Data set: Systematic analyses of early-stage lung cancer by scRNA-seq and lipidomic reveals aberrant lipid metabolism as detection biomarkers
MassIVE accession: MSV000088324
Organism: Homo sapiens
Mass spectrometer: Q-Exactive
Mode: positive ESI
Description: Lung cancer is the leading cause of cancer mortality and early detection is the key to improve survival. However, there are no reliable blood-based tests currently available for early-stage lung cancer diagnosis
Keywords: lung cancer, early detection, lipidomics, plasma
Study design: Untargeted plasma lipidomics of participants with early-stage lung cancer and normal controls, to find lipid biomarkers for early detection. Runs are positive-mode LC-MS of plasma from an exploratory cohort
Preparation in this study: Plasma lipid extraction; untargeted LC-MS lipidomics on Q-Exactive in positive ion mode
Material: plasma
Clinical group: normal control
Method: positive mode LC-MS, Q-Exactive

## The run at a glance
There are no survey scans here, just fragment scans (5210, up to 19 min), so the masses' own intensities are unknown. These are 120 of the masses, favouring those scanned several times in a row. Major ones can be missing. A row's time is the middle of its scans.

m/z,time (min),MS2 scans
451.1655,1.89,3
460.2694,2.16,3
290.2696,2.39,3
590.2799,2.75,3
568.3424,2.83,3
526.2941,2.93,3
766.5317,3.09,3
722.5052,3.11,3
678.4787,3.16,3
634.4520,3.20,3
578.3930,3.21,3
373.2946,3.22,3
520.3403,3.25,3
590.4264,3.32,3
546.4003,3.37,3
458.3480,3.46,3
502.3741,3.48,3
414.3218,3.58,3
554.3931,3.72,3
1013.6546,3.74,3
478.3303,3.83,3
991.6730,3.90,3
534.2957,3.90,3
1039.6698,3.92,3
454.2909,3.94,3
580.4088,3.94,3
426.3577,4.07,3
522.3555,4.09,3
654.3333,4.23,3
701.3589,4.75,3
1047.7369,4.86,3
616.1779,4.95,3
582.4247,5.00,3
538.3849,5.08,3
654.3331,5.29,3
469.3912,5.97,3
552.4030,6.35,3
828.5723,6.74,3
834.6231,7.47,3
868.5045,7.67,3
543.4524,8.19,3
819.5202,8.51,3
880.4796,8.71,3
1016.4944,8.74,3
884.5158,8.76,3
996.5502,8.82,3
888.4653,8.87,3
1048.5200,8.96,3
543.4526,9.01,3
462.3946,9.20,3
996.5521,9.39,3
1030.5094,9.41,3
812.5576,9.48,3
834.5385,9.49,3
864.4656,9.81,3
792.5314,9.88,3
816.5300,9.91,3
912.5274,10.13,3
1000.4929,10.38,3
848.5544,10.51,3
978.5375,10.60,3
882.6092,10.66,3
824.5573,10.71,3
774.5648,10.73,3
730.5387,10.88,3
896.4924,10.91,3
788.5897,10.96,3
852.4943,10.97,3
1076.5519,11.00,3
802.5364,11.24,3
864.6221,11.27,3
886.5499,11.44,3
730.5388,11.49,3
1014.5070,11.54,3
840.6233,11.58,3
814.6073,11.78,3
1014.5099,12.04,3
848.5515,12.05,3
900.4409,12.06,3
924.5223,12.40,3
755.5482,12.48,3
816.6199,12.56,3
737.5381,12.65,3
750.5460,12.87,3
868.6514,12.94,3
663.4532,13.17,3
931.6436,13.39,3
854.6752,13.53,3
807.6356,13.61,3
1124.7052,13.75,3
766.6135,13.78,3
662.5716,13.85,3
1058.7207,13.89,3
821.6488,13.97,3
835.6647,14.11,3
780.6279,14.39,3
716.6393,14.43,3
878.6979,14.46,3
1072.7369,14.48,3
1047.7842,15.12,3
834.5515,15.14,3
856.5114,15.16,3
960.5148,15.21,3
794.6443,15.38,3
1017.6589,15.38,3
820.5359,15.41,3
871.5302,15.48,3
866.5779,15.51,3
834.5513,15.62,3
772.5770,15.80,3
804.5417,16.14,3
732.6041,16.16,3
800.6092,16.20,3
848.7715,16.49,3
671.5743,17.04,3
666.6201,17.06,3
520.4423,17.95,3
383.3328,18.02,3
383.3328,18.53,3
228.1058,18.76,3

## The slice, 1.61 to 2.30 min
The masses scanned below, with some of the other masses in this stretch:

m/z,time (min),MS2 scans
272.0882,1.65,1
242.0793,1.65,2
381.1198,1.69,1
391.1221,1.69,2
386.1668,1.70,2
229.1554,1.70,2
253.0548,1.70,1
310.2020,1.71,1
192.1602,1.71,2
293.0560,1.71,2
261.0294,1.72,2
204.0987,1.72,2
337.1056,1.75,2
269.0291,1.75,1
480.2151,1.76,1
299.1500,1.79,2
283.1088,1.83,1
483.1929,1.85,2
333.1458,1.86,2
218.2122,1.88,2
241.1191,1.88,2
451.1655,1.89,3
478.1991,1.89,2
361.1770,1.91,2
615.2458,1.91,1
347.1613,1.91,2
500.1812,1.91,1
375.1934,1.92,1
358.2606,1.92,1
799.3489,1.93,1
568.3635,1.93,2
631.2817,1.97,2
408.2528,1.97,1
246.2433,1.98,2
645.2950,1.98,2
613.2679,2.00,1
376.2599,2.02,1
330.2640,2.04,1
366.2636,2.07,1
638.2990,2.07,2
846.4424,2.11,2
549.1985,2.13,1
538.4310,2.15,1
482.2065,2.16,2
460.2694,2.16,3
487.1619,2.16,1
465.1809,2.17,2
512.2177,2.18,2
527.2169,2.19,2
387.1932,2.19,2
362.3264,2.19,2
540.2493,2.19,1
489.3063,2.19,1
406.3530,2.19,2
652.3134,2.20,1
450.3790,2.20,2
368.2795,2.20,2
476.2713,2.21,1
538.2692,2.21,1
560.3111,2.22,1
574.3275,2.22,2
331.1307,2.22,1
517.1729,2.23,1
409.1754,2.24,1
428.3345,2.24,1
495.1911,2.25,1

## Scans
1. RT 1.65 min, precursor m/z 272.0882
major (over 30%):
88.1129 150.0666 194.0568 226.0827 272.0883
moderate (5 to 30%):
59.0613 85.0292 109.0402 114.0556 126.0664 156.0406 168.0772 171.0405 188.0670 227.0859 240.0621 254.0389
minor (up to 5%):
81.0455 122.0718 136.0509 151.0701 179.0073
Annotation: C10H14N3O6+; most likely C10H13N3O6 as [M+H]+. No structure assigned. Class: Carboxylic acids and derivatives.
Peaks: 59.0613 C2H7N2+; 81.0455 C4H5N2+ loss of C6H9NO6; 85.0292 C4H5O2+ loss of C6H9N3O4; 109.0402 C5H5N2O+ loss of C5H9NO5; 114.0556 C5H8NO2+ loss of C5H6N2O4; 126.0664 C5H8N3O+ loss of C5H6O5; 136.0509 C6H6N3O+ loss of C4H8O5; 150.0666 C7H8N3O+ loss of C3H6O5; 156.0406 C5H6N3O3+ loss of C5H8O3; 168.0772 C7H10N3O2+ loss of C3H4O4; 171.0405 C6H7N2O4+ loss of C4H7NO2; 188.0670 C6H10N3O4+ loss of C4H4O2; 194.0568 C8H8N3O3+ loss of C2H6O3; 226.0827 C9H12N3O4+ loss of CH2O2; 240.0621 C9H10N3O5+ loss of CH4O; 272.0883 C10H14N3O6+ (precursor)

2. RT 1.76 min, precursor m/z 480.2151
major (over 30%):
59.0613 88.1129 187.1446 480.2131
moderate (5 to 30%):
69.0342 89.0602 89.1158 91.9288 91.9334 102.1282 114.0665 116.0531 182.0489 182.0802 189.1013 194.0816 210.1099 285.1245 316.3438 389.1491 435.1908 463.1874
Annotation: By mass alone: 102.1282 C6H16N+, 89.0602 C4H9O2+, 88.1129 C5H14N+, 59.0613 C2H7N2+. Formula candidates: C26H30N3O6+ 0.27.

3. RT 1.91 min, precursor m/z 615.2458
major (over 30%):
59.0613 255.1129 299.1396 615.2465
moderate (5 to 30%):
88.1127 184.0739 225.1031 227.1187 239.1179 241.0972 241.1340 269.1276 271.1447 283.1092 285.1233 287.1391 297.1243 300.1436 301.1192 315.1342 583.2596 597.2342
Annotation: Tentative composition C33H35N4O8+. Class: Tetrapyrroles and derivatives.
Candidates for C33H34N4O8 [M+H]+, with the chance of each: COc1cc(-c2ccc(N3CCCN(c4ccc(-c5cc(OC)c(C(=O)O)c(OC)c5)cn4)CC3)nc2)cc(OC)c1C(=O)O 0.06; C=CC1=CC(=CC2=NC(=Cc3[nH]c(C=C4NC(=O)C(C(=O)O)C4=CC)c(C)c3CCC(=O)O)C(CCC(=O)CO)=C2C)NC1=O (in silico) 0.05; not listed 0.89
Peaks: 59.0613 C2H7N2+; 88.1127 C5H14N+; 225.1031 C14H13N2O+; 227.1187 C14H15N2O+; 239.1179 C15H15N2O+; 241.0972 C14H13N2O2+; 241.1340 C15H17N2O+; 255.1129 C15H15N2O2+; 271.1447 C16H19N2O2+; 283.1092 C16H15N2O3+; 297.1243 C17H17N2O3+; 301.1192 C16H17N2O4+; 597.2342 C33H33N4O7+ loss of H2O; 615.2465 C33H35N4O8+ (precursor)

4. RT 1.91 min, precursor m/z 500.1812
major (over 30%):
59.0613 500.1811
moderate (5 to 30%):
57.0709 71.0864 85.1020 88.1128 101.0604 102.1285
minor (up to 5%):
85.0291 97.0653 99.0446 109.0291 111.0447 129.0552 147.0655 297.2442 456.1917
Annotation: By mass alone: 102.1285 C6H16N+, 88.1128 C5H14N+, 85.1020 C6H13+, 71.0864 C5H11+, 59.0613 C2H7N2+, 57.0709 C4H9+.

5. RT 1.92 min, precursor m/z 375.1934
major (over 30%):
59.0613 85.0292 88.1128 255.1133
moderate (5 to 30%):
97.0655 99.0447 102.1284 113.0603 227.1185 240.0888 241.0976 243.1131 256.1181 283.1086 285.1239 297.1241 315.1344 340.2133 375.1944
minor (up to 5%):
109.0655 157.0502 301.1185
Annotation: C20H27N2O5+; most likely C20H26N2O5 as [M+H]+. No structure assigned.
Peaks: 59.0613 C2H7N2+; 85.0292 C4H5O2+; 88.1128 C5H14N+; 97.0655 C6H9O+; 99.0447 C5H7O2+; 102.1284 C6H16N+; 109.0655 C7H9O+; 113.0603 C6H9O2+; 157.0502 C7H9O4+; 227.1185 C14H15N2O+ loss of C6H12O4; 240.0888 C11H14NO5+ loss of C9H13N; 241.0976 C14H13N2O2+ loss of C6H14O3; 243.1131 C14H15N2O2+ loss of C6H12O3; 255.1133 C15H15N2O2+ loss of C5H12O3; 285.1239 C16H17N2O3+ loss of C4H10O2; 297.1241 C17H17N2O3+; 301.1185 C16H17N2O4+ loss of C4H10O; 315.1344 C17H19N2O4+ loss of C3H8O; 375.1944 C20H27N2O5+ (precursor)

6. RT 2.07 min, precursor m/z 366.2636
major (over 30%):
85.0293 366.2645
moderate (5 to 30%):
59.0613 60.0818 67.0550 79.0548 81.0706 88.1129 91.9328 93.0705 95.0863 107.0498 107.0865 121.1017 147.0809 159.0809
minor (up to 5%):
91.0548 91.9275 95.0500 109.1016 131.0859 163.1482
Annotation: Tentatively the lipid CAR 14:3 (C21H35NO4, [M+H]+).
Peaks: 60.0818 C3H10N+; 67.0550 C5H7+; 79.0548 C6H7+; 81.0706 C6H9+; 85.0293 C4H5O2+; 88.1129 C5H14N+; 93.0705 C7H9+; 95.0863 C7H11+; 107.0498 C7H7O+; 107.0865 C8H11+; 109.1016 C8H13+; 121.1017 C9H13+; 147.0809 C10H11O+; 159.0809 C11H11O+; 163.1482 C12H19+; 366.2645 C21H36NO4+ (precursor)

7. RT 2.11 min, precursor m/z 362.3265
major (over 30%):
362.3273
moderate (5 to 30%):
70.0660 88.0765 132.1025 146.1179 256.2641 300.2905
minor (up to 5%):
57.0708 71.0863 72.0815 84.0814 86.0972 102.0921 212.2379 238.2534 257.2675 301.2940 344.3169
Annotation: [M+H]+ of C20H43NO4; a weak lead is CCCCCCCCCCCCN(CCOCCO)CCOCCO or something close to it. Class: Organonitrogen compounds.
Peaks: 57.0708 C4H9+; 70.0660 C4H8N+; 71.0863 C5H11+; 86.0972 C5H12N+; 88.0765 C4H10NO+; 102.0921 C5H12NO+; 132.1025 C6H14NO2+; 146.1179 C7H16NO2+; 212.2379 C14H30N+ loss of C6H14O4; 256.2641 C16H34NO+ loss of C4H10O3; 300.2905 C18H38NO2+ loss of C2H6O2; 344.3169 C20H42NO3+ loss of H2O; 362.3273 C20H44NO4+ (precursor)

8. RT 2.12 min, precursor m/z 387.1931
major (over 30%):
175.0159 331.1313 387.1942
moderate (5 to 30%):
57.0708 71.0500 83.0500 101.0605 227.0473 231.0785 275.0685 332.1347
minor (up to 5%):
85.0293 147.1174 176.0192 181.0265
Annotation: Ion formula C21H32KO4+; adduct and structure open. This ion alone may not settle the call.
Peaks: 57.0708 C4H9+; 71.0500 C4H7O+; 83.0500 C5H7O+; 101.0605 C5H9O2+; 175.0159 C8H8KO2+; 227.0473 C12H12KO2+ loss of C9H20O2; 231.0785 C12H16KO2+ loss of C9H16O2; 275.0685 C13H16KO4+ loss of C8H16; 331.1313 C17H24KO4+ loss of C4H8; 387.1942 C21H32KO4+ (precursor)

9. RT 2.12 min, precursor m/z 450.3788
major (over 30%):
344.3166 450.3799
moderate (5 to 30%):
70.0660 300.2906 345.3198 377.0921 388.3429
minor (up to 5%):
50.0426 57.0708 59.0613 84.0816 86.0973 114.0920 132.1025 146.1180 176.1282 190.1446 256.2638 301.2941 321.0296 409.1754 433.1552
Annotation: [M+H]+ of C24H51NO6; a weak lead is CCCCCCCCCCCCN(CCOCCOCCO)CCOCCOCCO or something close to it.
Candidates for C24H51NO6 [M+H]+, with the chance of each: CCCCCCCCCCCCN(CCOCCOCCO)CCOCCOCCO 0.40; CCCCCCCCCCCCN(CCOCCO)CCOCCOCCOCCO (in silico) 0.04; not listed 0.56
Peaks: 57.0708 C4H9+; 70.0660 C4H8N+; 84.0816 C5H10N+; 86.0973 C5H12N+; 114.0920 C6H12NO+; 132.1025 C6H14NO2+; 146.1180 C7H16NO2+; 176.1282 C8H18NO3+; 190.1446 C9H20NO3+; 256.2638 C16H34NO+ loss of C8H18O5; 300.2906 C18H38NO2+ loss of C6H14O4; 344.3166 C20H42NO3+ loss of C4H10O3; 388.3429 C22H46NO4+ loss of C2H6O2; 450.3799 C24H52NO6+ (precursor)

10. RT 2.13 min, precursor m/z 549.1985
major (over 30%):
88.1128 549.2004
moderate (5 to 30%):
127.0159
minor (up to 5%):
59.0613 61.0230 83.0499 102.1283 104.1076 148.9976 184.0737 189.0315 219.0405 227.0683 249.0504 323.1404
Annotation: Tentative composition C22H40NaO10P2+. This ion alone may not settle the call.

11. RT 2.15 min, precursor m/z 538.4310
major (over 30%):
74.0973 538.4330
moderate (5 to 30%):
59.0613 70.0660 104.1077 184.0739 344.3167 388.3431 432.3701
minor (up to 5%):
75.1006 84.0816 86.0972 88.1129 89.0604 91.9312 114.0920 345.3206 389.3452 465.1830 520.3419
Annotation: [M+H]+ of C28H59NO8; a weak lead is CCCCCCCCCCCCN(CCOCCOCCOCCO)CCOCCOCCOCCO or something close to it.
Peaks: 70.0660 C4H8N+; 74.0973 C4H12N+; 86.0972 C5H12N+; 104.1077 C5H14NO+; 344.3167 C20H42NO3+ loss of C8H18O5; 388.3431 C22H46NO4+ loss of C6H14O4; 432.3701 C24H50NO5+ loss of C4H10O3; 538.4330 C28H60NO8+ (precursor)

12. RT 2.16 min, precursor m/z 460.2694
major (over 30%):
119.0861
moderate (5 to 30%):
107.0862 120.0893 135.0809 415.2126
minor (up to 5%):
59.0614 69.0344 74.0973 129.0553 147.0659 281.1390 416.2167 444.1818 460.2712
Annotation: Neutral losses: C2H7N to 415.2126. By mass alone: 119.0861 C9H11+, 107.0862 C8H11+. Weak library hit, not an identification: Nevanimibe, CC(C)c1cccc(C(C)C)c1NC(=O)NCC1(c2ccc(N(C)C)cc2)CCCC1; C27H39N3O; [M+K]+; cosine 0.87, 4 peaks.

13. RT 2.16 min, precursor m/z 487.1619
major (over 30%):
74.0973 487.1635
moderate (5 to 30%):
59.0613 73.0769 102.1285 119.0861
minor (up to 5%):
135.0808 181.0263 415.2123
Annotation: Tentative composition C20H34NaO8P2+. This ion alone may not settle the call.

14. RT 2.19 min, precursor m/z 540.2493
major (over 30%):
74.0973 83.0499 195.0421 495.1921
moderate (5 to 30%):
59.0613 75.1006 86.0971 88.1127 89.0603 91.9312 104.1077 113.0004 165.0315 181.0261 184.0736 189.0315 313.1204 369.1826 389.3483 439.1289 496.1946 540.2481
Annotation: Neutral losses: C2H7N to 495.1921. By mass alone: 104.1077 C5H14NO+, 89.0603 C4H9O2+, 88.1127 C5H14N+, 86.0971 C5H12N+, 74.0973 C4H12N+, 59.0613 C2H7N2+.

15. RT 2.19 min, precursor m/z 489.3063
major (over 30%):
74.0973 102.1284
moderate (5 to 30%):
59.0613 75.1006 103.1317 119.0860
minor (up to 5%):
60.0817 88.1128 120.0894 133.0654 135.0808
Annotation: By mass alone: 102.1284 C6H16N+, 74.0973 C4H12N+, 59.0613 C2H7N2+.

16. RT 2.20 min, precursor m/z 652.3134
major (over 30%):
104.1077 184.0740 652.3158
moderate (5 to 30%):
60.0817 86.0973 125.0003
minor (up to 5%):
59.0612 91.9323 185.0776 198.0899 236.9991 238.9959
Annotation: By mass alone: 104.1077 C5H14NO+, 86.0973 C5H12N+, 60.0817 C3H10N+.

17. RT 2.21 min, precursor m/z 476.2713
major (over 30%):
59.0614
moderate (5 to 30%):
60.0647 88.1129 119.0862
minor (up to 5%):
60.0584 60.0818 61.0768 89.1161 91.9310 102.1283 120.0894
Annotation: By mass alone: 119.0862 C9H11+, 88.1129 C5H14N+, 59.0614 C2H7N2+.

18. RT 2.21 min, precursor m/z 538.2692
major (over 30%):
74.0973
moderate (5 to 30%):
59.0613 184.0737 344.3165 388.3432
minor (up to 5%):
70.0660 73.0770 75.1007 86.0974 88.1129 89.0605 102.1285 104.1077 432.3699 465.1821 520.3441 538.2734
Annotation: By mass alone: 74.0973 C4H12N+, 59.0613 C2H7N2+.

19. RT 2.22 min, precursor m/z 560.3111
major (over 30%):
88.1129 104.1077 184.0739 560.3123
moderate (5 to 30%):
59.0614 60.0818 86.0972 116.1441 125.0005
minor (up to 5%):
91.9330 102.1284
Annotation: Tentatively the lipid LPC 18:1 (C26H52NO7P, [M+K]+).
Peaks: 60.0818 C3H10N+; 86.0972 C5H12N+; 88.1129 C5H14N+; 102.1284 C6H16N+; 104.1077 C5H14NO+; 116.1441 C7H18N+; 560.3123 C26H52KNO7P+ (precursor)

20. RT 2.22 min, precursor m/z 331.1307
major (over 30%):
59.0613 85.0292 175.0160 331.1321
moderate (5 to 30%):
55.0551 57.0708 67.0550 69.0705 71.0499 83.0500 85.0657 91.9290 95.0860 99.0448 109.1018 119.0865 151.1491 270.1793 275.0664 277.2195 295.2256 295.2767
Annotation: Tentative composition C12H24N2NaO5S+. This spectrum alone may not be enough to confirm it.
Peaks: 55.0551 C4H7+; 57.0708 C4H9+; 59.0613 C2H7N2+; 67.0550 C5H7+; 69.0705 C5H9+; 71.0499 C4H7O+; 83.0500 C5H7O+; 85.0292 C4H5O2+; 85.0657 C5H9O+; 95.0860 C7H11+; 99.0448 C5H7O2+; 109.1018 C8H13+; 119.0865 C9H11+; 151.1491 C11H19+ loss of CH5N2NaO5S; 275.0664 C8H16N2NaO5S+ loss of C4H8; 331.1321 C12H24N2NaO5S+ (precursor)

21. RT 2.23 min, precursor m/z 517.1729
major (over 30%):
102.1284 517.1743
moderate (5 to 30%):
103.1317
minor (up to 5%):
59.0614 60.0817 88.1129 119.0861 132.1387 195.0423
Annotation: By mass alone: 102.1284 C6H16N+, 88.1129 C5H14N+, 59.0614 C2H7N2+.

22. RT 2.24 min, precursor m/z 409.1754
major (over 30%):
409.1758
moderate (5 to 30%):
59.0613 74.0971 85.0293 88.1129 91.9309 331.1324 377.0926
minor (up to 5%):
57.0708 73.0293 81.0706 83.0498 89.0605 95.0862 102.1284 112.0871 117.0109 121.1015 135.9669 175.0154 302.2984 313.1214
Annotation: Neutral losses: C6H6 to 331.1324. By mass alone: 102.1284 C6H16N+, 95.0862 C7H11+, 89.0605 C4H9O2+, 88.1129 C5H14N+, 85.0293 C4H5O2+, 81.0706 C6H9+, 74.0971 C4H12N+, 73.0293 C3H5O2+, 59.0613 C2H7N2+, 57.0708 C4H9+. Formula candidates: C19H26KN6O2+ 0.10.

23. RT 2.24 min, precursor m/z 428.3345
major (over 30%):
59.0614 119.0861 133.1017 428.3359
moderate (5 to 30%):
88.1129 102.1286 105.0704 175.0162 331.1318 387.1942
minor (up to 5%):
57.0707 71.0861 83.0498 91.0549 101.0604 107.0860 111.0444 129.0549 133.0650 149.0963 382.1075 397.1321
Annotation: [M+Na]+ of C22H47NO5; a weak lead is CCCCCCCCCCCCN(CCOCCO)CCOCCOCCO or something close to it. This ion alone may not settle the call.
Peaks: 57.0707 C4H9+; 71.0861 C5H11+; 83.0498 C5H7O+; 88.1129 C5H14N+; 101.0604 C5H9O2+; 102.1286 C6H16N+; 105.0704 C8H9+; 111.0444 C6H7O2+; 119.0861 C9H11+; 129.0549 C6H9O3+; 133.0650 C9H9O+; 133.1017 C10H13+; 428.3359 C22H47NNaO5+ (precursor)

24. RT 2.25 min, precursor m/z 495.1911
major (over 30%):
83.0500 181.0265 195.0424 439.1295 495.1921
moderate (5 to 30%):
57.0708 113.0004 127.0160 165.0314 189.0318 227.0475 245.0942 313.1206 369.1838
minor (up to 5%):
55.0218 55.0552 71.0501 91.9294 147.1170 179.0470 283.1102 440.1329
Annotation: Neutral losses: C4H8 to 439.1295. By mass alone: 57.0708 C4H9+. Formula candidates: C21H37O9P2+ 0.20.

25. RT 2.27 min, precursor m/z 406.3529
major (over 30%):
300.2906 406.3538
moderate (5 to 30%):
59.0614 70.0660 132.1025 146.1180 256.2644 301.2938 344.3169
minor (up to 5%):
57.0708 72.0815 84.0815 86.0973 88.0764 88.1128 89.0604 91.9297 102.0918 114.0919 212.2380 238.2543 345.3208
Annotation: Elutes with scan 23, and together they fit one molecule, C22H47NO5, as [M+Na]+ there and [M+H]+ here. [M+H]+ of C22H47NO5; a weak lead is CCCCCCCCCCCCN(CCOCCO)CCOCCOCCO or something close to it. Class: Organonitrogen compounds.
Peaks: 57.0708 C4H9+; 70.0660 C4H8N+; 84.0815 C5H10N+; 86.0973 C5H12N+; 88.0764 C4H10NO+; 88.1128 C5H14N+; 114.0919 C6H12NO+; 132.1025 C6H14NO2+; 146.1180 C7H16NO2+; 212.2380 C14H30N+ loss of C8H18O5; 256.2644 C16H34NO+ loss of C6H14O4; 300.2906 C18H38NO2+ loss of C4H10O3; 344.3169 C20H42NO3+ loss of C2H6O2; 406.3538 C22H48NO5+ (precursor)

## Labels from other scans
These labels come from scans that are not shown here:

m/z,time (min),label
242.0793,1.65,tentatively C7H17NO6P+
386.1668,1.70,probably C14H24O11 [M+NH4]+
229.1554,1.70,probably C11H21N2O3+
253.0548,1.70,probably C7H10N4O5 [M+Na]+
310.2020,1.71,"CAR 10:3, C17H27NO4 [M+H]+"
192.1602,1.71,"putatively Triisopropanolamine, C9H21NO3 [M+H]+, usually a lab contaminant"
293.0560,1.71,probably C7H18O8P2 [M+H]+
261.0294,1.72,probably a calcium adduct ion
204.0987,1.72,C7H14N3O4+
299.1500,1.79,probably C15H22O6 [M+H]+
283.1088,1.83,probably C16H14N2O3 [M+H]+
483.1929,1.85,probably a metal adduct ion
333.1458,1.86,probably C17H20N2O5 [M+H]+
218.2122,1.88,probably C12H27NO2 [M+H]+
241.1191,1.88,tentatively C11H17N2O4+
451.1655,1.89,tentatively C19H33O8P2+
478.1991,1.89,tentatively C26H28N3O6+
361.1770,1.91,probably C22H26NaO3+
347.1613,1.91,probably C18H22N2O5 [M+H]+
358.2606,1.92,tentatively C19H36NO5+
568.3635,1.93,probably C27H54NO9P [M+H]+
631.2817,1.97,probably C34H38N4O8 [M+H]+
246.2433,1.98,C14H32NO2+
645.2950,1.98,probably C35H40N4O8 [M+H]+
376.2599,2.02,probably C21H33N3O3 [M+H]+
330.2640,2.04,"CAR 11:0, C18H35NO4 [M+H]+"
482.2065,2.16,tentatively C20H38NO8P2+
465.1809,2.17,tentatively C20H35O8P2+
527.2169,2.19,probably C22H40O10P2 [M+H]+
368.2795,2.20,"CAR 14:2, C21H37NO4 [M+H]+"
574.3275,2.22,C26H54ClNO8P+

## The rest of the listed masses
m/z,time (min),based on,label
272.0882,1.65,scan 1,probably C10H13N3O6 [M+H]+
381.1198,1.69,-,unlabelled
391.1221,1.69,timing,probably [M+Na]+ of the molecule that gives 386.1668 (C14H24O11)
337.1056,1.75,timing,probably [M+K]+ of the molecule that gives 299.1500 (C15H22O6)
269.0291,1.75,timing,probably [M+K]+ of the molecule that gives 253.0548 (C7H10N4O5)
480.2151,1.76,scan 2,unlabelled
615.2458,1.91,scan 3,tentatively C33H35N4O8+
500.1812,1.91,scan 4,unlabelled
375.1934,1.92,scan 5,probably C20H26N2O5 [M+H]+
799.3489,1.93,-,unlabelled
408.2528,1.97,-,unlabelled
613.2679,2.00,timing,probably [M+H-H2O]+ of the molecule that gives 631.2817 (C34H38N4O8)
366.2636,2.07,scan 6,"tentatively CAR 14:3, C21H35NO4 [M+H]+"
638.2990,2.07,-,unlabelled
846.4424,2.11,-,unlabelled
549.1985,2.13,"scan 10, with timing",probably [M+Na]+ of the molecule that gives 527.2169 (C22H40O10P2)
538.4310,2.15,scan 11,"tentatively CCCCCCCCCCCCN(CCOCCOCCOCCO)CCOCCOCCOCCO or an isomer, C28H59NO8 [M+H]+, usually a lab contaminant"
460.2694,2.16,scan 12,unlabelled
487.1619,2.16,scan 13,tentatively C20H34NaO8P2+
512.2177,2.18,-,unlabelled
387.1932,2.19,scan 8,probably C21H32KO4+
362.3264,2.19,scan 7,"tentatively CCCCCCCCCCCCN(CCOCCO)CCOCCO or an isomer, C20H43NO4 [M+H]+, usually a lab contaminant"
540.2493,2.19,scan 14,unlabelled
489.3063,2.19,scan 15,unlabelled
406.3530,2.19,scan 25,"tentatively CCCCCCCCCCCCN(CCOCCO)CCOCCOCCO or an isomer, C22H47NO5 [M+H]+, usually a lab contaminant"
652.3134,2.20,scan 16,unlabelled
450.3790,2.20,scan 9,"tentatively CCCCCCCCCCCCN(CCOCCOCCO)CCOCCOCCO or an isomer, C24H51NO6 [M+H]+, usually a lab contaminant"
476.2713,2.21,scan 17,unlabelled
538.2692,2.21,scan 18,unlabelled
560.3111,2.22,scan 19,"tentatively LPC 18:1, C26H52NO7P [M+K]+"
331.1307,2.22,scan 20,tentatively C12H24N2NaO5S+
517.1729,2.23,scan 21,unlabelled
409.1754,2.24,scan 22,unlabelled
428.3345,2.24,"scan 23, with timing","probably [M+Na]+ of the molecule that gives 406.3530 (tentatively CCCCCCCCCCCCN(CCOCCO)CCOCCOCCO or an isomer), usually a lab contaminant"
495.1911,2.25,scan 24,unlabelled

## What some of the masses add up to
- At 1.70 min, 2 masses probably come from one molecule, C14H24O11: 386.1668 [M+NH4]+ and 391.1221 [M+Na]+.
- At 1.70 min, 2 masses probably come from one molecule, C7H10N4O5: 253.0548 [M+Na]+ and 269.0291 [M+K]+.
- At 1.79 min, 2 masses probably come from one molecule, C15H22O6: 299.1500 [M+H]+ and 337.1056 [M+K]+.
- At 1.97 min, 2 masses probably come from one molecule, C34H38N4O8: 631.2817 [M+H]+ and 613.2679 [M+H-H2O]+.
- At 2.19 min, 2 masses probably come from one molecule, C22H40O10P2: 527.2169 [M+H]+ and 549.1985 [M+Na]+.
- At 2.19 min, 2 masses probably come from one molecule, tentatively CCCCCCCCCCCCN(CCOCCO)CCOCCOCCO or an isomer (C22H47NO5), usually a lab contaminant: 406.3530 [M+H]+ and 428.3345 [M+Na]+.